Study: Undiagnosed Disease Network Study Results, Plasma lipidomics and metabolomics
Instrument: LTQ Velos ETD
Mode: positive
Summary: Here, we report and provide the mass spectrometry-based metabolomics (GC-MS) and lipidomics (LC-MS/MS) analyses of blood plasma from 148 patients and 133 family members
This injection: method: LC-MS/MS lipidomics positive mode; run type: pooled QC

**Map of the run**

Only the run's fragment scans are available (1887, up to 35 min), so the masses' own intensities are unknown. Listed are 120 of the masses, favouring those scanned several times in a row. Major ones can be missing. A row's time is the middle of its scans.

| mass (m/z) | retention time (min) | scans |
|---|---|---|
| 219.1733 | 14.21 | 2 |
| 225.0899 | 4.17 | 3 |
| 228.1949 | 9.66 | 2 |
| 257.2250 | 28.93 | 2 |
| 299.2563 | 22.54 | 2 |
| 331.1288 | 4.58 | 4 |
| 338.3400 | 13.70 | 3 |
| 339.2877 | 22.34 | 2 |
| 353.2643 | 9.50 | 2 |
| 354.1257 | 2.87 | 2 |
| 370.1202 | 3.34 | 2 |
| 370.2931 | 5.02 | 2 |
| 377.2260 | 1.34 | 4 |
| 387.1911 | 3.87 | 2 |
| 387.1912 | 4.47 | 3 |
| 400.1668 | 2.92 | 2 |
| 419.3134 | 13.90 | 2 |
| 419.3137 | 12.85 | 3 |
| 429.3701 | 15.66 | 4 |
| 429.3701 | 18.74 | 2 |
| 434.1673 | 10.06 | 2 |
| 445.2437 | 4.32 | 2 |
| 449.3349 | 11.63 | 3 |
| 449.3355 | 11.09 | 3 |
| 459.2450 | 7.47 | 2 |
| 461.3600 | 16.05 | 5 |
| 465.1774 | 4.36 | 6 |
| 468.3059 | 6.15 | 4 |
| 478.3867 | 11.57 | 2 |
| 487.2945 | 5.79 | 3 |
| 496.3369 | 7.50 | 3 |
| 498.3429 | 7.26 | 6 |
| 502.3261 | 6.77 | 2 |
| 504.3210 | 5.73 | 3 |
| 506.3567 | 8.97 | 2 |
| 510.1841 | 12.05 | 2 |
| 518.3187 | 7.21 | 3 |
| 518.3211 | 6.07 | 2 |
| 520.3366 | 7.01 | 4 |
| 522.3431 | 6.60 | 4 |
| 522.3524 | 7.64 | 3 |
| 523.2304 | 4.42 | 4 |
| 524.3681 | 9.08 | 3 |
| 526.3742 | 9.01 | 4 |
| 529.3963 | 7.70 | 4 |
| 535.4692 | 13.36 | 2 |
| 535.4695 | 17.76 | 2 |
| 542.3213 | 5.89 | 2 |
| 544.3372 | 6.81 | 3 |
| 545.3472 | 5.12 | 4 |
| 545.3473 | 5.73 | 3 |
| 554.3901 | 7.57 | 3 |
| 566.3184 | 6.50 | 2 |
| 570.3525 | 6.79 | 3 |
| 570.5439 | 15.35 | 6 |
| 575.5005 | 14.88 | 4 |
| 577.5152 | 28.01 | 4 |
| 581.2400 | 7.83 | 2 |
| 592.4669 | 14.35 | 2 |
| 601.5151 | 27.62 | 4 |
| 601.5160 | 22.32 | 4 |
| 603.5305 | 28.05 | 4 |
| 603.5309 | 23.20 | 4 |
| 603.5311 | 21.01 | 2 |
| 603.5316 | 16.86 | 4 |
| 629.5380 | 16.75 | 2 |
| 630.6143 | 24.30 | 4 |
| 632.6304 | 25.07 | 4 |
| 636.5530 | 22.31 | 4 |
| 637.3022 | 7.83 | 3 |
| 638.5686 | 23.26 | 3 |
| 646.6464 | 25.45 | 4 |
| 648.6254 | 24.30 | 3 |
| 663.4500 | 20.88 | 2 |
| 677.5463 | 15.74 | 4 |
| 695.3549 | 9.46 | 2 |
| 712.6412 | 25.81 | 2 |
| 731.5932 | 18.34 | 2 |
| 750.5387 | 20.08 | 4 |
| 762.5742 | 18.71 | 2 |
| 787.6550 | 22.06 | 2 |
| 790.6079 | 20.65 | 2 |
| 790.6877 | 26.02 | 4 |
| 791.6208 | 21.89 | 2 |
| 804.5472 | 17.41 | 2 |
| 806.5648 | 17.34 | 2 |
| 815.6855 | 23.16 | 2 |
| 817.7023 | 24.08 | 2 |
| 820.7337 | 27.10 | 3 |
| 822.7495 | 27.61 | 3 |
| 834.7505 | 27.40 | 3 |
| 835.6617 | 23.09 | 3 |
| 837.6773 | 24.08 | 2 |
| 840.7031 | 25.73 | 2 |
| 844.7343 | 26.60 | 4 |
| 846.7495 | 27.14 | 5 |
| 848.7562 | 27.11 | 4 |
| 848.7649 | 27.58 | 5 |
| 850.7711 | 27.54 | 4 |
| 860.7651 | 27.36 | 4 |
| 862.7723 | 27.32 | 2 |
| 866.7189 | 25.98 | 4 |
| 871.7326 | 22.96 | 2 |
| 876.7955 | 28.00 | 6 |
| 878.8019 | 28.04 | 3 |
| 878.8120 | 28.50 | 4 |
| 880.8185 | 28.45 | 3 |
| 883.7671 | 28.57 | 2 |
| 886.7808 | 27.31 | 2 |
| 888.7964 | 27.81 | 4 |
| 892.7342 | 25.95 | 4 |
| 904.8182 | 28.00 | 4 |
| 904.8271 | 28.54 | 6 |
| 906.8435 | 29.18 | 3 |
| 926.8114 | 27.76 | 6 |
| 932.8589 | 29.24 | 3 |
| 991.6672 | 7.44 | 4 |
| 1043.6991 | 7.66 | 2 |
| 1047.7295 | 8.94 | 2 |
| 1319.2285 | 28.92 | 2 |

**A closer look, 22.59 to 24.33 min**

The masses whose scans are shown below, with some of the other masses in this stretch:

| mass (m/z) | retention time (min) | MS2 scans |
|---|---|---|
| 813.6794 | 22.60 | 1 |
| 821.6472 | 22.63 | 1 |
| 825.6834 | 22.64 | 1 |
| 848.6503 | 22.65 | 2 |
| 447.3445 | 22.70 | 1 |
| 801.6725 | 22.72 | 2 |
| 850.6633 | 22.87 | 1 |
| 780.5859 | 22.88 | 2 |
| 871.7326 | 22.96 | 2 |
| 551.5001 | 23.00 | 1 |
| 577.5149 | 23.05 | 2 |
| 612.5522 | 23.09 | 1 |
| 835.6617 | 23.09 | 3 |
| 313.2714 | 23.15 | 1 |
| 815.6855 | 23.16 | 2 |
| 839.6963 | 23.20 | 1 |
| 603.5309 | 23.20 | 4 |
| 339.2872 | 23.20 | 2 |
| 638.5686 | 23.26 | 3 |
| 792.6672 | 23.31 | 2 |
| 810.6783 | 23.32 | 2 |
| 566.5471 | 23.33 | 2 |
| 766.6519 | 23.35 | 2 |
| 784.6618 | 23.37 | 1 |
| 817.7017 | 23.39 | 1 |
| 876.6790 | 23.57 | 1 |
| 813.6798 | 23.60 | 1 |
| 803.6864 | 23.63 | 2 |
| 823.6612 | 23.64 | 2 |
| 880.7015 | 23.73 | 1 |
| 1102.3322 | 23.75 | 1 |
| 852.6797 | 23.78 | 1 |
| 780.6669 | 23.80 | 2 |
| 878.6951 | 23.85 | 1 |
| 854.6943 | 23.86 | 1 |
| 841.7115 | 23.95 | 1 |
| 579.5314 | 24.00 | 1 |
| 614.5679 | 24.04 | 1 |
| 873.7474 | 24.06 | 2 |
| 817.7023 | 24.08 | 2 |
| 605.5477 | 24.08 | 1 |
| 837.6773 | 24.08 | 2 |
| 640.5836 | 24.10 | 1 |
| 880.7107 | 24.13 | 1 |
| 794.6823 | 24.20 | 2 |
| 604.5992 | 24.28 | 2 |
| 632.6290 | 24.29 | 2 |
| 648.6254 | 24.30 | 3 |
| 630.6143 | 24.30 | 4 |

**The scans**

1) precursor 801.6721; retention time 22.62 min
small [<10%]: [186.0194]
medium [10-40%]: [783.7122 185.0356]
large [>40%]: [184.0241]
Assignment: Tentative composition C46H92N2O6P+. The selected precursor is its M+2 isotope peak.

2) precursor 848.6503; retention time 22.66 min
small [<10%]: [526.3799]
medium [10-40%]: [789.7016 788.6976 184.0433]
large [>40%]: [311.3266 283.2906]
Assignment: Tentative composition C50H91NO7P+. A better scan would help confirm this. Much of the strong signal is not assigned to this ion.

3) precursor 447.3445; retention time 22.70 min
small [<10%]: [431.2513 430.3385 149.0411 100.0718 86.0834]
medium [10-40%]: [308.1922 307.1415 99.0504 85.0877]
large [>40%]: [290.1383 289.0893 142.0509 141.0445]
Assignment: Tentative composition C28H47O4+. A better scan would help confirm this. Much of the strong signal is not assigned to this ion.

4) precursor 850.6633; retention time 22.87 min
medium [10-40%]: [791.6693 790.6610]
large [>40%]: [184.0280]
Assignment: Ion formula C50H93NO7P+; adduct and structure open. Confidence 0.91. Likely class: Glycerophospholipids. A better scan would help confirm this.
Fragment ions:
- 184.0280 = C8H9O3P+•

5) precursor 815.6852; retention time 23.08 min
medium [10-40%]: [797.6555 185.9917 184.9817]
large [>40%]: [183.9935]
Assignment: Tentative composition C47H94N2O6P+. The selected precursor is its M+2 isotope peak.

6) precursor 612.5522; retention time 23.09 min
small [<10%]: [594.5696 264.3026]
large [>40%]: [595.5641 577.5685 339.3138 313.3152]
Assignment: Tentative composition C37H74NO5+. A better scan would help confirm this. Much of the strong signal is not assigned to this ion.

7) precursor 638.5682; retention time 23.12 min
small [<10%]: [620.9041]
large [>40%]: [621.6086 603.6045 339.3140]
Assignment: Tentative composition C39H76NO5+. A better scan would help confirm this. Much of the strong signal is not assigned to this ion.

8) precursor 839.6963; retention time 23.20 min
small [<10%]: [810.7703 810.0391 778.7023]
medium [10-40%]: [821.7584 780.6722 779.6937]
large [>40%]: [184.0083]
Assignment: Tentative composition C49H96N2O6P+. A better scan would help confirm this.

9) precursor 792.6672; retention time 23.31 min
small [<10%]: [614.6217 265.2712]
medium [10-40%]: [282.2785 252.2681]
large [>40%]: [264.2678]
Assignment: Likely the lipid HexCer 42:2;O2 (C48H91NO8, [M+H-H2O]+). Confidence 0.82.
Fragment ions:
- 252.2681 = C17H34N+
- 264.2678 = C18H34N+
- 282.2785 = C18H36NO+
- 614.6217 = C42H80NO+

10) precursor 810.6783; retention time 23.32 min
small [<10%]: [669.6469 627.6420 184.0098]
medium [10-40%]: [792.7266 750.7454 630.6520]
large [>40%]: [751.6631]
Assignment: Tentative composition C48H92NO8+. A better scan would help confirm this.

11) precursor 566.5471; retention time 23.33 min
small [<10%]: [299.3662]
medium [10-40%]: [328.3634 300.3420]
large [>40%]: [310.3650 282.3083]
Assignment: Ion formula C36H72NO3+; adduct and structure open. A better scan would help confirm this. Much of the strong signal is not assigned to this ion.

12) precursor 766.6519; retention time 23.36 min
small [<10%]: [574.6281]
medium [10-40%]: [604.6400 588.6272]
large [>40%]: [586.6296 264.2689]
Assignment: Ion formula C46H88NO7+; adduct and structure open. A better scan would help confirm this.

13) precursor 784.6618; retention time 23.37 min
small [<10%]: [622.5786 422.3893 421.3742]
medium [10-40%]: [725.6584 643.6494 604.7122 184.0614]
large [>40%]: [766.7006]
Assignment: Tentative composition C46H90NO8+. A better scan would help confirm this. Much of the strong signal is not assigned to this ion.

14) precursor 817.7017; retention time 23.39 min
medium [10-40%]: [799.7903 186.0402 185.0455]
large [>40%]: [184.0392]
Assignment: Tentative composition C47H96N2O6P+. The selected precursor is its M+2 isotope peak.

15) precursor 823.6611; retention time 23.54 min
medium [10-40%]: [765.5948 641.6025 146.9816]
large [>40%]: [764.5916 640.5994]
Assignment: Likely formula C46H93N2O6P ([M+Na]+, ion C46H93N2NaO6P+). Confidence 0.90. Likely class: Sphingolipids.
Fragment ions:
- 146.9816 = C2H5NaO4P+
- 764.5916 = C43H84NNaO6P+ (C3H9N lost)

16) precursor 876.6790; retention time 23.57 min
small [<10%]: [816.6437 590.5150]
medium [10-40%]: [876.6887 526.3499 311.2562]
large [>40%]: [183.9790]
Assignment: Likely the lipid PC O-44:6 (C52H94NO7P, [M+H]+). A better scan would help confirm this. Confidence 0.75.
Fragment ions:
- 311.2562 = C19H35O3+
- 876.6887 = C52H95NO7P+ precursor

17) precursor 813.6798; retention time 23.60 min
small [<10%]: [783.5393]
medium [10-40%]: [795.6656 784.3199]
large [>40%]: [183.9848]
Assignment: Tentative composition C47H94N2O6P+. A better scan would help confirm this. Much of the strong signal is not assigned to this ion.

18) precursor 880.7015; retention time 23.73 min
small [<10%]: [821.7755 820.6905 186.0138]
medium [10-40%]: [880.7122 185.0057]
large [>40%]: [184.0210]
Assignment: Tentative composition C52H97NO7P+. The selected precursor is its M+2 isotope peak.

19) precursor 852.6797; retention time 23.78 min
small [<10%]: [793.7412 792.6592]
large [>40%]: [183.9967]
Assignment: Tentative composition C50H95NO7P+. A better scan would help confirm this. Much of the strong signal is not assigned to this ion.

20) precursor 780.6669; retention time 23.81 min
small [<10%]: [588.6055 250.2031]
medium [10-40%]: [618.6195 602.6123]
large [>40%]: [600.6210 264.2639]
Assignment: Tentative composition C47H90NO7+.

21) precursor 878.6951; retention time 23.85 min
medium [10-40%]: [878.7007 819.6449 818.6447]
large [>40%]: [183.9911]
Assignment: Likely formula C52H96NO7P ([M+H]+, ion C52H97NO7P+). A better scan would help confirm this. Confidence 0.78.
Fragment ions:
- 183.9911 = C7H5O4P+•
- 819.6449 = C49H90NO6P+•
- 878.7007 = C52H97NO7P+ precursor

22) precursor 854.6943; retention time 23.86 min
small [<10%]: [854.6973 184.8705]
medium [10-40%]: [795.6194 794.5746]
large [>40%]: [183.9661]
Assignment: Tentative composition C50H97NO7P+. A better scan would help confirm this. Much of the strong signal is not assigned to this ion.

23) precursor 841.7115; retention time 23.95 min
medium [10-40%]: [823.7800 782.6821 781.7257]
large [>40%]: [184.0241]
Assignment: Tentative composition C49H98N2O6P+. A better scan would help confirm this.

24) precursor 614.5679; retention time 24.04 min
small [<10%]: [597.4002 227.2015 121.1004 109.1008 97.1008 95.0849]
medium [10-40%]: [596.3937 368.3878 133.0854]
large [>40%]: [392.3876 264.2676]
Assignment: Tentative composition C37H76NO5+. Confidence 0.57.
Fragment ions:
- 95.0849 = C7H11+
- 97.1008 = C7H13+
- 109.1008 = C8H13+
- 121.1004 = C9H13+
- 264.2676 = C18H34N+
- 368.3878 = C24H50NO+

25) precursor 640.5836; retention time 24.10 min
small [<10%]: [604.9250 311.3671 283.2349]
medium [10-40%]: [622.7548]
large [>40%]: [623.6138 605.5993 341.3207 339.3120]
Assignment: Tentative composition C39H78NO5+. Much of the strong signal is not assigned to this ion.

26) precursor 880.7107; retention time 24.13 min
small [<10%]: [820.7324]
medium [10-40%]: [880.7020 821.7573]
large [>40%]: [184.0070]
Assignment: Ion formula C52H99NO7P+; adduct and structure open. Confidence 0.97. Likely class: Glycerophospholipids. A better scan would help confirm this.

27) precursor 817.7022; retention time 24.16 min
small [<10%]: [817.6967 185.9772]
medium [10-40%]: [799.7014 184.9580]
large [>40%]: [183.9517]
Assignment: Tentative composition C47H96N2O6P+. The selected precursor is its M+2 isotope peak.

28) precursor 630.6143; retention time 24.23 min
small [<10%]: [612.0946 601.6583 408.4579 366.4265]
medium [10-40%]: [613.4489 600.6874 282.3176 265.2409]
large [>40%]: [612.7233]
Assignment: Ion formula C42H80NO2+; adduct and structure open. A better scan would help confirm this. Much of the strong signal is not assigned to this ion.

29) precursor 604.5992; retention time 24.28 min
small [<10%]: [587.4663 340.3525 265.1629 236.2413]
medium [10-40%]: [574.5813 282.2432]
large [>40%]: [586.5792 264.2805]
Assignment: Likely inorganic or metal-containing ion. Confidence 0.80.

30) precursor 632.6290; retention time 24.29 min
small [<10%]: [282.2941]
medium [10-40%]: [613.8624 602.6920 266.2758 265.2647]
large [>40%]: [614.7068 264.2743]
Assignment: Ion formula C42H82NO2+; adduct and structure open. A better scan would help confirm this. Much of the strong signal is not assigned to this ion.

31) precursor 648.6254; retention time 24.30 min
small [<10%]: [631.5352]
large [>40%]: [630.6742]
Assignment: Ion formula C42H82NO3+; adduct and structure open. A better scan would help confirm this. Much of the strong signal is not assigned to this ion.

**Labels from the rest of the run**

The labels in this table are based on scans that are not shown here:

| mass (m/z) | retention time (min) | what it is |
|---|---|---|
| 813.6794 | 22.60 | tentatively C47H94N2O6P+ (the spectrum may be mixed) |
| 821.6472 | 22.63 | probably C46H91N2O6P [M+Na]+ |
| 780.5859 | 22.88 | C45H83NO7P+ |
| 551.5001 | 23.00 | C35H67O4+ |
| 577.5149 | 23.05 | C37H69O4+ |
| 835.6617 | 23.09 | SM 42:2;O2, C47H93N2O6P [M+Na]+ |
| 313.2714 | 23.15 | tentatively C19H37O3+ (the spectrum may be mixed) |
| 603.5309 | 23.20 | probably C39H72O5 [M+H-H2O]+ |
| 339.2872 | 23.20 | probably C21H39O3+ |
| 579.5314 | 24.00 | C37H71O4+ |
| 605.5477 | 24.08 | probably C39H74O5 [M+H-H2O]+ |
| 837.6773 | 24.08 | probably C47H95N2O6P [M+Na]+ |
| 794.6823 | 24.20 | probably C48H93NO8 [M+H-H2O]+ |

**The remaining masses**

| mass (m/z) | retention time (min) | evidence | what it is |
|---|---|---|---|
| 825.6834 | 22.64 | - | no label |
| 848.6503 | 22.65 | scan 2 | tentatively C50H91NO7P+ (the spectrum may be mixed) |
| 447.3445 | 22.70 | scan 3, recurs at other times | tentatively C28H47O4+ (the spectrum may be mixed) (perhaps background, or a peak's tail) |
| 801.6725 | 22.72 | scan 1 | perhaps an isotope peak of C46H92N2O6P+ |
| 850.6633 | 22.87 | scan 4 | probably C50H93NO7P+ |
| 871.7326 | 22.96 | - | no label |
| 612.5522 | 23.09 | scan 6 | tentatively C37H74NO5+ (the spectrum may be mixed) |
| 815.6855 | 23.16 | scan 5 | perhaps an isotope peak of C47H94N2O6P+ |
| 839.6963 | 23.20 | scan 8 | tentatively C49H96N2O6P+ |
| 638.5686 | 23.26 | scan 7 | tentatively C39H76NO5+ (the spectrum may be mixed) |
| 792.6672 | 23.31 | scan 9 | likely HexCer 42:2;O2, C48H91NO8 [M+H-H2O]+ |
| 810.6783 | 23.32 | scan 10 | tentatively C48H92NO8+ |
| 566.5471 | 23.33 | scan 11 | probably C36H72NO3+ (the spectrum may be mixed) |
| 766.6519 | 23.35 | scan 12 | probably C46H88NO7+ |
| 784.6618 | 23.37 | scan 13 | tentatively C46H90NO8+ (the spectrum may be mixed) |
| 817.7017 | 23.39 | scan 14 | perhaps an isotope peak of C47H96N2O6P+ |
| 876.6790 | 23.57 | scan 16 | likely PC O-44:6, C52H94NO7P [M+H]+ |
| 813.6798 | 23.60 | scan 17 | tentatively C47H94N2O6P+ (the spectrum may be mixed) |
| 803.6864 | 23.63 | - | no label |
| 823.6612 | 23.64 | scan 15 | probably C46H93N2O6P [M+Na]+ |
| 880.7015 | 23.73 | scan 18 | perhaps an isotope peak of C52H97NO7P+ |
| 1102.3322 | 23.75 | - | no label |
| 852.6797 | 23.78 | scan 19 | tentatively C50H95NO7P+ (the spectrum may be mixed) |
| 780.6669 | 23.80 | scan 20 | tentatively C47H90NO7+ |
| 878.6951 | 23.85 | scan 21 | probably C52H96NO7P [M+H]+ |
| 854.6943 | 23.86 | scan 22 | tentatively C50H97NO7P+ (the spectrum may be mixed) |
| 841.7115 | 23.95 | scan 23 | tentatively C49H98N2O6P+ |
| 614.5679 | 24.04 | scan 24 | tentatively C37H76NO5+ |
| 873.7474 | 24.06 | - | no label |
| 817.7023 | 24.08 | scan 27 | perhaps an isotope peak of C47H96N2O6P+ |
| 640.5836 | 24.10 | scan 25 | tentatively C39H78NO5+ (the spectrum may be mixed) |
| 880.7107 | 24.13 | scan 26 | probably C52H99NO7P+ |
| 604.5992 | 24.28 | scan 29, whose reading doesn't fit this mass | no label |
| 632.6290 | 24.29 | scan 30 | probably C42H82NO2+ (the spectrum may be mixed) |
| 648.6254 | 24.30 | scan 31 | probably C42H82NO3+ (the spectrum may be mixed) |
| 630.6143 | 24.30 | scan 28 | probably C42H80NO2+ (the spectrum may be mixed) |